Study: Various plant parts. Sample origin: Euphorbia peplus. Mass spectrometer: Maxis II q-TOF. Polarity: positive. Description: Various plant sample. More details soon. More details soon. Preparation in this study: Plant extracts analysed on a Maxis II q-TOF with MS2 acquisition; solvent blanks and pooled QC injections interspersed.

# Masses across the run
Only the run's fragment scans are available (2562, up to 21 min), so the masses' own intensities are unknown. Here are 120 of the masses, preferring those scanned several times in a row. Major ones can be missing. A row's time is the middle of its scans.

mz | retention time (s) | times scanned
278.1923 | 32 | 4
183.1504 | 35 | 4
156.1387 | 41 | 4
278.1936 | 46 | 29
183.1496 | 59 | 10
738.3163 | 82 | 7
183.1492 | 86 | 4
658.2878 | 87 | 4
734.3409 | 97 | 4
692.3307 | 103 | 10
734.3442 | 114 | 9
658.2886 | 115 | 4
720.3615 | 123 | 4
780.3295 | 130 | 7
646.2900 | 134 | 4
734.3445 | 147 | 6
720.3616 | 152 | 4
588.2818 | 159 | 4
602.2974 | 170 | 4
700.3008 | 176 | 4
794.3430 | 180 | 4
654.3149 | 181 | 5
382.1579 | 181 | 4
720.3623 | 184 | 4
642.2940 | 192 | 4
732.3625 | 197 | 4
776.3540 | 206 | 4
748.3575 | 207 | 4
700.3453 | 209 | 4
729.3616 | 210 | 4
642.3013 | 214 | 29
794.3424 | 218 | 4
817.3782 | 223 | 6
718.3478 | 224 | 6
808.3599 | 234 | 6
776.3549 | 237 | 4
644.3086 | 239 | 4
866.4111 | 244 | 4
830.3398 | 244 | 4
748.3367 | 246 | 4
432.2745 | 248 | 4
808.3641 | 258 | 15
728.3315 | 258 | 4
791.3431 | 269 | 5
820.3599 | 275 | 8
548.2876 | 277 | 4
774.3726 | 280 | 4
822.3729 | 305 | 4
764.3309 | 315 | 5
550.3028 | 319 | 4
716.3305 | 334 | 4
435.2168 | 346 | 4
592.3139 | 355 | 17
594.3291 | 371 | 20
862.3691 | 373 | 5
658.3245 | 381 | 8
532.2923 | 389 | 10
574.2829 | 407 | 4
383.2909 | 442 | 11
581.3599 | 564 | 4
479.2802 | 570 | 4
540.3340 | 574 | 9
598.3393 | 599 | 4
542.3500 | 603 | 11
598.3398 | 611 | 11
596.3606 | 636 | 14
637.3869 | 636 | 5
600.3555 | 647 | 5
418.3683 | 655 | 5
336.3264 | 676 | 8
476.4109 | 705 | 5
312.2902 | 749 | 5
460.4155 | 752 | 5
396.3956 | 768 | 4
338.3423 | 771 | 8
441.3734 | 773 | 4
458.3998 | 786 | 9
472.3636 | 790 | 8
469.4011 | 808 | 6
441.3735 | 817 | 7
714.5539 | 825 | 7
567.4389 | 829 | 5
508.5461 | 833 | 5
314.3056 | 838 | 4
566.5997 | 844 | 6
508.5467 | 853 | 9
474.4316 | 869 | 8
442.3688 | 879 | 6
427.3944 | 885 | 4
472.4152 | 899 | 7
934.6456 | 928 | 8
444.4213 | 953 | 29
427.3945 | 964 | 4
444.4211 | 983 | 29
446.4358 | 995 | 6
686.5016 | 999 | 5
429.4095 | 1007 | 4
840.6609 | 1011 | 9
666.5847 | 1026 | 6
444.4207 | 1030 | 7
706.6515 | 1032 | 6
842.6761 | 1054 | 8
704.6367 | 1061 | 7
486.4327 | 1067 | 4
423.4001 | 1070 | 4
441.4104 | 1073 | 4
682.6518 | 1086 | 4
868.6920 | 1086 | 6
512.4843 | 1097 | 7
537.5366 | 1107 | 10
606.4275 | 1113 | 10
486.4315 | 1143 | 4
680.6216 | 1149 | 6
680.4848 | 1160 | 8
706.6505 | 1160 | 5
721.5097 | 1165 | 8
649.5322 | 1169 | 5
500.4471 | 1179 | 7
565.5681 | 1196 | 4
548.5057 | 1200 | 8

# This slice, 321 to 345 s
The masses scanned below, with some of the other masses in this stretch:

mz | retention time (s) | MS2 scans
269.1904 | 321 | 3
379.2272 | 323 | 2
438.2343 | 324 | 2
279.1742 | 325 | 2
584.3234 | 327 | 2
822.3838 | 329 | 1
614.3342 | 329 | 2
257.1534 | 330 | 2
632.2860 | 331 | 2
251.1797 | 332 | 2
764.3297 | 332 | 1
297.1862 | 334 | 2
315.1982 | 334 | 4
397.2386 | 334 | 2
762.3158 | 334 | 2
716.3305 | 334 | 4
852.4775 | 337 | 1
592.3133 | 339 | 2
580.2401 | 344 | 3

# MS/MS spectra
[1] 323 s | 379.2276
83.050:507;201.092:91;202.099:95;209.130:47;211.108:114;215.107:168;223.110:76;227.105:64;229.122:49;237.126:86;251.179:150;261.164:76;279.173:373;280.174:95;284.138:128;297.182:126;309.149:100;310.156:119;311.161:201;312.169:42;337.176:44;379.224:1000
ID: Best ion formula, uncertain: C25H31O3+.
Assigned peaks:
- 83.050: C5H7O+
- 201.092: C13H13O2+
- 209.130: C16H17+
- 215.107: C14H15O2+
- 223.110: C16H15O+
- 227.105: C15H15O2+
- 229.122: C15H17O2+
- 237.126: C17H17O+
- 251.179: C19H23+
- 261.164: C20H21+
- 279.173: C20H23O+
- 297.182: C20H25O2+ (C5H6O lost)
- 309.149: C20H21O3+ (C5H10 lost)
- 311.161: C20H23O3+ (C5H8 lost)
- 337.176: C22H25O3+ (C3H6 lost)
- 379.224: precursor

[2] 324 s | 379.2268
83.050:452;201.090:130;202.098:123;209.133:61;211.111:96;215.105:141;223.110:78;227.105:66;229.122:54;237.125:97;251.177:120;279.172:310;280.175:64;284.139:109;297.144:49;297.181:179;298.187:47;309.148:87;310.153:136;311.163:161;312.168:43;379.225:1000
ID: Best ion formula, uncertain: C25H31O3+.
Assigned peaks:
- 83.050: C5H7O+
- 201.090: C13H13O2+
- 209.133: C16H17+
- 211.111: C15H15O+
- 215.105: C14H15O2+
- 223.110: C16H15O+
- 227.105: C15H15O2+
- 229.122: C15H17O2+
- 237.125: C17H17O+
- 251.177: C19H23+
- 279.172: C20H23O+
- 297.144: C19H21O3+ (C6H10 lost)
- 297.181: C20H25O2+ (C5H6O lost)
- 309.148: C20H21O3+ (C5H10 lost)
- 311.163: C20H23O3+ (C5H8 lost)
- 379.225: precursor

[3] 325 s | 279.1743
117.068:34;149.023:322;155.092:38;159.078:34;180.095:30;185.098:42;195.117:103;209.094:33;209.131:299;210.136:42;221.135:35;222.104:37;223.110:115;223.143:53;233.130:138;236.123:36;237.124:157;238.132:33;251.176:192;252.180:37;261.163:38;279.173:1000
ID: Best ion formula, uncertain: C20H23O+.
Assigned peaks:
- 117.068: C9H9+
- 185.098: C13H13O+ (C7H10 lost)
- 195.117: C15H15+ (C5H8O lost)
- 209.094: C15H13O+ (C5H10 lost)
- 209.131: C16H17+ (C4H6O lost)
- 223.110: C16H15O+ (C4H8 lost)
- 233.130: C18H17+ (C2H6O lost)
- 237.124: C17H17O+ (C3H6 lost)
- 251.176: C19H23+ (CO lost)
- 261.163: C20H21+ (H2O lost)
- 279.173: precursor

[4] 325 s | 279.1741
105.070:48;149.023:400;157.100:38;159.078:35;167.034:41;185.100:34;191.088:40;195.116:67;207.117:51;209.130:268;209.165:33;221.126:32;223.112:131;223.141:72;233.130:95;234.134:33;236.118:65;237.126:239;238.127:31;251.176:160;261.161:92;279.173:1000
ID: Best ion formula, uncertain: C20H23O+.
Assigned peaks:
- 105.070: C8H9+
- 157.100: C12H13+
- 195.116: C15H15+ (C5H8O lost)
- 207.117: C16H15+ (C4H8O lost)
- 209.130: C16H17+ (C4H6O lost)
- 223.112: C16H15O+ (C4H8 lost)
- 233.130: C18H17+ (C2H6O lost)
- 237.126: C17H17O+ (C3H6 lost)
- 261.161: C20H21+ (H2O lost)
- 279.173: precursor

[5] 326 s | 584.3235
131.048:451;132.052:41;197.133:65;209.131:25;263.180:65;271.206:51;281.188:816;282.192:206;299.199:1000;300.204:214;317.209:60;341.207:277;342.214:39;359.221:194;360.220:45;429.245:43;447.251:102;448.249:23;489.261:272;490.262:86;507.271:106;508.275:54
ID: Likely formula C33H42O8 ([M+NH4]+, ion C33H46NO8+).
Assigned peaks:
- 131.048: C9H7O+
- 197.133: C15H17+
- 263.180: C20H23+
- 271.206: C19H27O+
- 281.188: C20H25O+
- 299.199: C20H27O2+
- 317.209: C20H29O3+
- 341.207: C22H29O3+
- 359.221: C22H31O4+
- 429.245: C22H37O8+
- 447.251: C29H35O4+
- 489.261: C31H37O5+
- 507.271: C31H39O6+ (C2H7NO2 lost)

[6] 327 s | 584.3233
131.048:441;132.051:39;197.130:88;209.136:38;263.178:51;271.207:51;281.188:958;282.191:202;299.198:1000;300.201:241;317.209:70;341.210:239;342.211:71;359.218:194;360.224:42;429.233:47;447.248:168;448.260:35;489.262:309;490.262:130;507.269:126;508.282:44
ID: Likely formula C33H42O8 ([M+NH4]+, ion C33H46NO8+).
Assigned peaks:
- 131.048: C9H7O+
- 197.130: C15H17+
- 263.178: C20H23+
- 271.207: C19H27O+
- 281.188: C20H25O+
- 299.198: C20H27O2+
- 317.209: C20H29O3+
- 341.210: C22H29O3+
- 359.218: C22H31O4+
- 447.248: C29H35O4+
- 489.262: C31H37O5+
- 507.269: C31H39O6+ (C2H7NO2 lost)

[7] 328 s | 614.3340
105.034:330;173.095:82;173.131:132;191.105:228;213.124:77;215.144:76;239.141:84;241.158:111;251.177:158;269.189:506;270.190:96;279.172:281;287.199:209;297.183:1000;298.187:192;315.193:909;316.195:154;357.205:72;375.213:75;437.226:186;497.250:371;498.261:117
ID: Likely formula C34H44O9 ([M+NH4]+, ion C34H48NO9+). Class: Prenol lipids.
Assigned peaks:
- 105.034: C7H5O+
- 173.095: C12H13O+
- 173.131: C13H17+
- 191.105: C12H15O2+
- 213.124: C15H17O+
- 215.144: C15H19O+
- 239.141: C17H19O+
- 241.158: C17H21O+
- 251.177: C19H23+
- 269.189: C19H25O+
- 279.172: C20H23O+
- 287.199: C19H27O2+
- 297.183: C20H25O2+
- 315.193: C20H27O3+
- 357.205: C22H29O4+
- 375.213: C22H31O5+
- 437.226: C27H33O5+
- 497.250: C29H37O7+
- 498.261: C32H36NO4+

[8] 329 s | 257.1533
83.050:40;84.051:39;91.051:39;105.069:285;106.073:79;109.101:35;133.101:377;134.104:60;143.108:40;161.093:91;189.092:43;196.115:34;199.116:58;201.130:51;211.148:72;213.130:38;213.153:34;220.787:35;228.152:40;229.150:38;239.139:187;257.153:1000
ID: Best ion formula, uncertain: C17H21O2+.
Assigned peaks:
- 83.050: C5H7O+
- 105.069: C8H9+
- 109.101: C8H13+
- 133.101: C10H13+
- 143.108: C8H15O2+
- 189.092: C12H13O2+ (C5H8 lost)
- 211.148: C16H19+ (CH2O2 lost)
- 257.153: precursor

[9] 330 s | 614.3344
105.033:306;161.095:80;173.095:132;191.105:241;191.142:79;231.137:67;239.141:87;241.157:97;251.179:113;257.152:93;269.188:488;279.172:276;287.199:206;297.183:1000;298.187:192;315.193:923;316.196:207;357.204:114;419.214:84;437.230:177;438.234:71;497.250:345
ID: Likely formula C34H44O9 ([M+NH4]+, ion C34H48NO9+). Class: Prenol lipids.
Assigned peaks:
- 105.033: C7H5O+
- 161.095: C11H13O+
- 173.095: C12H13O+
- 191.105: C12H15O2+
- 191.142: C13H19O+
- 231.137: C15H19O2+
- 239.141: C17H19O+
- 241.157: C17H21O+
- 251.179: C19H23+
- 257.152: C17H21O2+
- 269.188: C19H25O+
- 279.172: C20H23O+
- 287.199: C19H27O2+
- 297.183: C20H25O2+
- 315.193: C20H27O3+
- 357.204: C22H29O4+
- 437.230: C27H33O5+
- 497.250: C29H37O7+

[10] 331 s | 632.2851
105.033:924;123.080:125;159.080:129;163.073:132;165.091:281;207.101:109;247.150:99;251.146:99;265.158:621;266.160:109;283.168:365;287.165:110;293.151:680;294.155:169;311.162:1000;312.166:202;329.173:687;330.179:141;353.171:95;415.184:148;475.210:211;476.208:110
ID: Likely formula C36H38O9 ([M+NH4]+, ion C36H42NO9+). Class: Prenol lipids.
Assigned peaks:
- 105.033: C7H5O+
- 123.080: C8H11O+
- 159.080: C11H11O+
- 163.073: C10H11O2+
- 165.091: C10H13O2+
- 207.101: C12H15O3+
- 251.146: C11H23O6+
- 265.158: C19H21O+
- 283.168: C19H23O2+
- 287.165: C18H23O3+
- 293.151: C20H21O2+
- 311.162: C20H23O3+
- 329.173: C20H25O4+
- 353.171: C22H25O4+
- 475.210: C29H31O6+
- 476.208: C28H30NO6+

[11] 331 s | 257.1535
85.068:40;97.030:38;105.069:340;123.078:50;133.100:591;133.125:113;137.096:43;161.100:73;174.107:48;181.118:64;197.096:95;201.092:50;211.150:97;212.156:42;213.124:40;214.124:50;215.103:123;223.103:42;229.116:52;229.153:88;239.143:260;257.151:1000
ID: The ion is C17H21O2+.
Assigned peaks:
- 97.030: C5H5O2+
- 105.069: C8H9+
- 123.078: C8H11O+
- 133.100: C10H13+
- 137.096: C9H13O+
- 197.096: C14H13O+ (C3H8O lost)
- 201.092: C13H13O2+ (C4H8 lost)
- 211.150: C16H19+ (CH2O2 lost)
- 213.124: C15H17O+ (C2H4O lost)
- 239.143: C17H19O+ (H2O lost)
- 257.151: precursor
Chance of each structure for C17H20O2 [M+H]+:
- [4-[(4-propan-2-ylphenyl)methoxy]phenyl]methanol, CC(C)c1ccc(COc2ccc(CO)cc2)cc1, p=9%
- 1-methoxy-4-[(4-propan-2-ylphenyl)methoxy]benzene, COc1ccc(OCc2ccc(C(C)C)cc2)cc1, p=4%
- something else, p=87%

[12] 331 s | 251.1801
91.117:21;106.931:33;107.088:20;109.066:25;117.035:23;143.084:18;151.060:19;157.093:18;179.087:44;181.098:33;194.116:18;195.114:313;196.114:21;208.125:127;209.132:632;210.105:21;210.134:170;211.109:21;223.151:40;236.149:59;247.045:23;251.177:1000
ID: Best ion formula, uncertain: C19H23+.
Assigned peaks:
- 195.114: C15H15+ (C4H8 lost)
- 209.132: C16H17+ (C3H6 lost)
- 251.177: precursor

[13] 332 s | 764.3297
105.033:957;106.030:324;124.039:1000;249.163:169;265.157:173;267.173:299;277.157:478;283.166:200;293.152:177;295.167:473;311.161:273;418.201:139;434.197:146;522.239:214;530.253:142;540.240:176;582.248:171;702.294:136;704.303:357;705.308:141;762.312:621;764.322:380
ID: Precursor loses C2H4O2 to 704.303. No formula scored well. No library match.

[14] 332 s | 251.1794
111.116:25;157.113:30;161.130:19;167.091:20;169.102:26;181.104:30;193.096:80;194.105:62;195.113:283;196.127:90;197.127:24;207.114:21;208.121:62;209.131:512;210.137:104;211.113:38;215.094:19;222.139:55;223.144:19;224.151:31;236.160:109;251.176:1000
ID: The ion is C19H23+. This ion alone may not settle the call.

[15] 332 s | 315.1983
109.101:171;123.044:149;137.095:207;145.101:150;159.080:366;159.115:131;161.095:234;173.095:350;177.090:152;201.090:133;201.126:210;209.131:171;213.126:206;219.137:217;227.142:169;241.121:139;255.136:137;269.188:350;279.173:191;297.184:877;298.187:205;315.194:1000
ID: The ion is C20H27O3+.
Assigned peaks:
- 109.101: C8H13+
- 123.044: C7H7O2+
- 137.095: C9H13O+
- 145.101: C11H13+
- 159.080: C11H11O+
- 159.115: C12H15+
- 161.095: C11H13O+
- 173.095: C12H13O+
- 177.090: C11H13O2+
- 201.090: C13H13O2+
- 201.126: C14H17O+
- 209.131: C16H17+
- 213.126: C15H17O+
- 219.137: C14H19O2+ (C6H8O lost)
- 227.142: C16H19O+ (C4H8O2 lost)
- 241.121: C16H17O2+ (C4H10O lost)
- 255.136: C17H19O2+ (C3H8O lost)
- 269.188: C19H25O+ (CH2O2 lost)
- 279.173: C20H23O+ (2 H2O lost)
- 297.184: C20H25O2+ (H2O lost)
- 315.194: precursor

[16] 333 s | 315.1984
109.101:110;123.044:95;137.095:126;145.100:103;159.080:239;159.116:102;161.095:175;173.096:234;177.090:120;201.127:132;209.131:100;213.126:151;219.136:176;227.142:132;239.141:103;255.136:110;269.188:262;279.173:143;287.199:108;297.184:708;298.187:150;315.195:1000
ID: The ion is C20H27O3+.
Assigned peaks:
- 109.101: C8H13+
- 123.044: C7H7O2+
- 137.095: C9H13O+
- 145.100: C11H13+
- 159.080: C11H11O+
- 159.116: C12H15+
- 161.095: C11H13O+
- 173.096: C12H13O+
- 177.090: C11H13O2+
- 201.127: C14H17O+
- 209.131: C16H17+
- 213.126: C15H17O+
- 219.136: C14H19O2+ (C6H8O lost)
- 227.142: C16H19O+ (C4H8O2 lost)
- 239.141: C17H19O+ (C3H8O2 lost)
- 255.136: C17H19O2+ (C3H8O lost)
- 269.188: C19H25O+ (CH2O2 lost)
- 279.173: C20H23O+ (2 H2O lost)
- 287.199: C19H27O2+ (CO lost)
- 297.184: C20H25O2+ (H2O lost)
- 315.195: precursor

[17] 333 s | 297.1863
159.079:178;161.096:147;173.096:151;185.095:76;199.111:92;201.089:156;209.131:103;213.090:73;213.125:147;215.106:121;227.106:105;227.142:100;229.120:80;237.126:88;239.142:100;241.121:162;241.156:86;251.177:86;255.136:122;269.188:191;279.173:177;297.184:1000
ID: The ion is C20H25O2+.
Assigned peaks:
- 159.079: C11H11O+
- 161.096: C11H13O+
- 173.096: C12H13O+
- 185.095: C13H13O+
- 199.111: C14H15O+ (C6H10O lost)
- 201.089: C13H13O2+ (C7H12 lost)
- 209.131: C16H17+ (C4H8O2 lost)
- 213.090: C14H13O2+ (C6H12 lost)
- 213.125: C15H17O+ (C5H8O lost)
- 215.106: C14H15O2+ (C6H10 lost)
- 227.106: C15H15O2+ (C5H10 lost)
- 227.142: C16H19O+ (C4H6O lost)
- 229.120: C15H17O2+ (C5H8 lost)
- 237.126: C17H17O+ (C3H8O lost)
- 239.142: C17H19O+ (C3H6O lost)
- 241.121: C16H17O2+ (C4H8 lost)
- 241.156: C17H21O+ (C3H4O lost)
- 251.177: C19H23+ (CH2O2 lost)
- 255.136: C17H19O2+ (C3H6 lost)
- 269.188: C19H25O+ (CO lost)
- 279.173: C20H23O+ (H2O lost)
- 297.184: precursor

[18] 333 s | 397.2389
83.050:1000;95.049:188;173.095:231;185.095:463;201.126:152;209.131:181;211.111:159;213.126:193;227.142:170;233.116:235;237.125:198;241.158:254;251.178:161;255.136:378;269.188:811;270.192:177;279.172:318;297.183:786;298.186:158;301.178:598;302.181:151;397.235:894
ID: The ion is C25H33O4+.
Assigned peaks:
- 83.050: C5H7O+
- 95.049: C6H7O+
- 173.095: C12H13O+
- 185.095: C13H13O+
- 201.126: C14H17O+
- 209.131: C16H17+
- 211.111: C15H15O+
- 213.126: C15H17O+
- 227.142: C16H19O+
- 233.116: C14H17O3+
- 237.125: C17H17O+
- 241.158: C17H21O+
- 251.178: C19H23+
- 255.136: C17H19O2+
- 269.188: C19H25O+
- 279.172: C20H23O+
- 297.183: C20H25O2+
- 301.178: C19H25O3+ (C6H8O lost)
- 397.235: precursor

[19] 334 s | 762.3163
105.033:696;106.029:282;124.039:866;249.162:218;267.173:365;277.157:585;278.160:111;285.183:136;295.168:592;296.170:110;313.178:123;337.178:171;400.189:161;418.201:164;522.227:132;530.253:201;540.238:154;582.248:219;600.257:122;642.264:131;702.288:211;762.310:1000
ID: Likely formula C41H47NO13 ([M+H]+, ion C41H48NO13+).
Assigned peaks:
- 105.033: C7H5O+
- 106.029: C6H4NO+
- 124.039: C6H6NO2+
- 249.162: C19H21+
- 267.173: C19H23O+
- 277.157: C20H21O+
- 285.183: C19H25O2+
- 295.168: C20H23O2+
- 313.178: C20H25O3+
- 337.178: C22H25O3+
- 400.189: C26H26NO3+
- 582.248: C35H36NO7+
- 600.257: C35H38NO8+
- 642.264: C37H40NO9+
- 702.288: C39H44NO11+ (C2H4O2 lost)
- 762.310: precursor

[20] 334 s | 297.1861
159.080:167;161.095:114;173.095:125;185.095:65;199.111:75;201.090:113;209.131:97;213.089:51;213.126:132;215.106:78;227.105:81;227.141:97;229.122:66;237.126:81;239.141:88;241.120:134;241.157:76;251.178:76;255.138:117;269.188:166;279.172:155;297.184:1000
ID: The ion is C20H25O2+.
Assigned peaks:
- 159.080: C11H11O+
- 161.095: C11H13O+
- 173.095: C12H13O+
- 185.095: C13H13O+
- 199.111: C14H15O+ (C6H10O lost)
- 201.090: C13H13O2+ (C7H12 lost)
- 209.131: C16H17+ (C4H8O2 lost)
- 213.089: C14H13O2+ (C6H12 lost)
- 213.126: C15H17O+ (C5H8O lost)
- 215.106: C14H15O2+ (C6H10 lost)
- 227.105: C15H15O2+ (C5H10 lost)
- 227.141: C16H19O+ (C4H6O lost)
- 229.122: C15H17O2+ (C5H8 lost)
- 237.126: C17H17O+ (C3H8O lost)
- 239.141: C17H19O+ (C3H6O lost)
- 241.120: C16H17O2+ (C4H8 lost)
- 241.157: C17H21O+ (C3H4O lost)
- 251.178: C19H23+ (CH2O2 lost)
- 255.138: C17H19O2+ (C3H6 lost)
- 269.188: C19H25O+ (CO lost)
- 279.172: C20H23O+ (H2O lost)
- 297.184: precursor

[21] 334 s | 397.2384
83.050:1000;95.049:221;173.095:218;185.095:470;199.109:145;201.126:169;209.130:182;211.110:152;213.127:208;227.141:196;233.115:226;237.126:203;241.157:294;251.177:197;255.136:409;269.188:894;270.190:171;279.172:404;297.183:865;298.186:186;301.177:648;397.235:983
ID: The ion is C25H33O4+.
Assigned peaks:
- 83.050: C5H7O+
- 95.049: C6H7O+
- 173.095: C12H13O+
- 185.095: C13H13O+
- 199.109: C14H15O+
- 201.126: C14H17O+
- 209.130: C16H17+
- 211.110: C15H15O+
- 213.127: C15H17O+
- 227.141: C16H19O+
- 233.115: C14H17O3+
- 237.126: C17H17O+
- 241.157: C17H21O+
- 251.177: C19H23+
- 255.136: C17H19O2+
- 269.188: C19H25O+
- 279.172: C20H23O+
- 297.183: C20H25O2+
- 301.177: C19H25O3+ (C6H8O lost)
- 397.235: precursor

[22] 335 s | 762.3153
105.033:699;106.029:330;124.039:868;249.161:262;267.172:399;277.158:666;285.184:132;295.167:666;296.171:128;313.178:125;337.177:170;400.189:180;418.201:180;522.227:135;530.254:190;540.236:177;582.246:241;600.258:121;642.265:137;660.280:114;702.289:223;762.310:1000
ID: Likely formula C41H47NO13 ([M+H]+, ion C41H48NO13+).
Assigned peaks:
- 105.033: C7H5O+
- 106.029: C6H4NO+
- 124.039: C6H6NO2+
- 249.161: C19H21+
- 267.172: C19H23O+
- 277.158: C20H21O+
- 285.184: C19H25O2+
- 295.167: C20H23O2+
- 313.178: C20H25O3+
- 337.177: C22H25O3+
- 400.189: C26H26NO3+
- 418.201: C26H28NO4+
- 582.246: C35H36NO7+
- 600.258: C35H38NO8+
- 642.265: C37H40NO9+
- 660.280: C37H42NO10+
- 702.289: C39H44NO11+ (C2H4O2 lost)
- 762.310: precursor

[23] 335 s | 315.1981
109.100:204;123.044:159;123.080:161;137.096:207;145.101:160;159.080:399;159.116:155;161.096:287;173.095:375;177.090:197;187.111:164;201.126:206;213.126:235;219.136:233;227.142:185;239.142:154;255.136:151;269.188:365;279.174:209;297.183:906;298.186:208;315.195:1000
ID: The ion is C20H27O3+.
Assigned peaks:
- 109.100: C8H13+
- 123.044: C7H7O2+
- 123.080: C8H11O+
- 137.096: C9H13O+
- 145.101: C11H13+
- 159.080: C11H11O+
- 159.116: C12H15+
- 161.096: C11H13O+
- 173.095: C12H13O+
- 177.090: C11H13O2+
- 187.111: C13H15O+
- 201.126: C14H17O+
- 213.126: C15H17O+
- 219.136: C14H19O2+ (C6H8O lost)
- 227.142: C16H19O+ (C4H8O2 lost)
- 239.142: C17H19O+ (C3H8O2 lost)
- 255.136: C17H19O2+ (C3H8O lost)
- 269.188: C19H25O+ (CH2O2 lost)
- 279.174: C20H23O+ (2 H2O lost)
- 297.183: C20H25O2+ (H2O lost)
- 315.195: precursor

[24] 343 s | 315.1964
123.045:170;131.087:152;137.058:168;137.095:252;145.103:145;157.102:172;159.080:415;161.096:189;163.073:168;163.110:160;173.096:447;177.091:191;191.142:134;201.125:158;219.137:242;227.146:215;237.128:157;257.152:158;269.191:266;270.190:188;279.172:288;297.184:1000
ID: The ion is C20H27O3+.
Assigned peaks:
- 123.045: C7H7O2+
- 137.058: C8H9O2+
- 137.095: C9H13O+
- 157.102: C12H13+
- 159.080: C11H11O+
- 161.096: C11H13O+
- 163.110: C11H15O+
- 173.096: C12H13O+
- 177.091: C11H13O2+
- 191.142: C13H19O+
- 201.125: C14H17O+
- 219.137: C14H19O2+ (C6H8O lost)
- 237.128: C17H17O+
- 257.152: C17H21O2+ (C3H6O lost)
- 269.191: C19H25O+ (CH2O2 lost)
- 279.172: C20H23O+ (2 H2O lost)
- 297.184: C20H25O2+ (H2O lost)

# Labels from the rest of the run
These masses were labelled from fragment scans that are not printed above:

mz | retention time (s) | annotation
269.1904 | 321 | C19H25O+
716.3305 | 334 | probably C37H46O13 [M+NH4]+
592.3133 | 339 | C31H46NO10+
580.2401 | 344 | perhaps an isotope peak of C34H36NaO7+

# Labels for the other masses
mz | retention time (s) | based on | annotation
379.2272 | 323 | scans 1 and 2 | tentatively C25H31O3+
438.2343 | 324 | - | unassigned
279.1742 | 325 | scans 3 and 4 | tentatively C20H23O+
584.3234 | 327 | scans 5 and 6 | probably C33H42O8 [M+NH4]+
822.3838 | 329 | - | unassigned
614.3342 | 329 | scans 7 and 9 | probably C34H44O9 [M+NH4]+
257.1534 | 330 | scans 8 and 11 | tentatively C17H21O2+
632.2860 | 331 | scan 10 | probably C36H38O9 [M+NH4]+
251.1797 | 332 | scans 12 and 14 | tentatively C19H23+
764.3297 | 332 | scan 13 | unassigned
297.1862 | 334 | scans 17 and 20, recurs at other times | C20H25O2+ (perhaps background, or a peak's tail)
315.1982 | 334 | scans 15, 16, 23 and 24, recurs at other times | C20H27O3+ (perhaps background, or a peak's tail)
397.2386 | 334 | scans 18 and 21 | C25H33O4+
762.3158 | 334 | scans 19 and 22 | probably C41H47NO13 [M+H]+
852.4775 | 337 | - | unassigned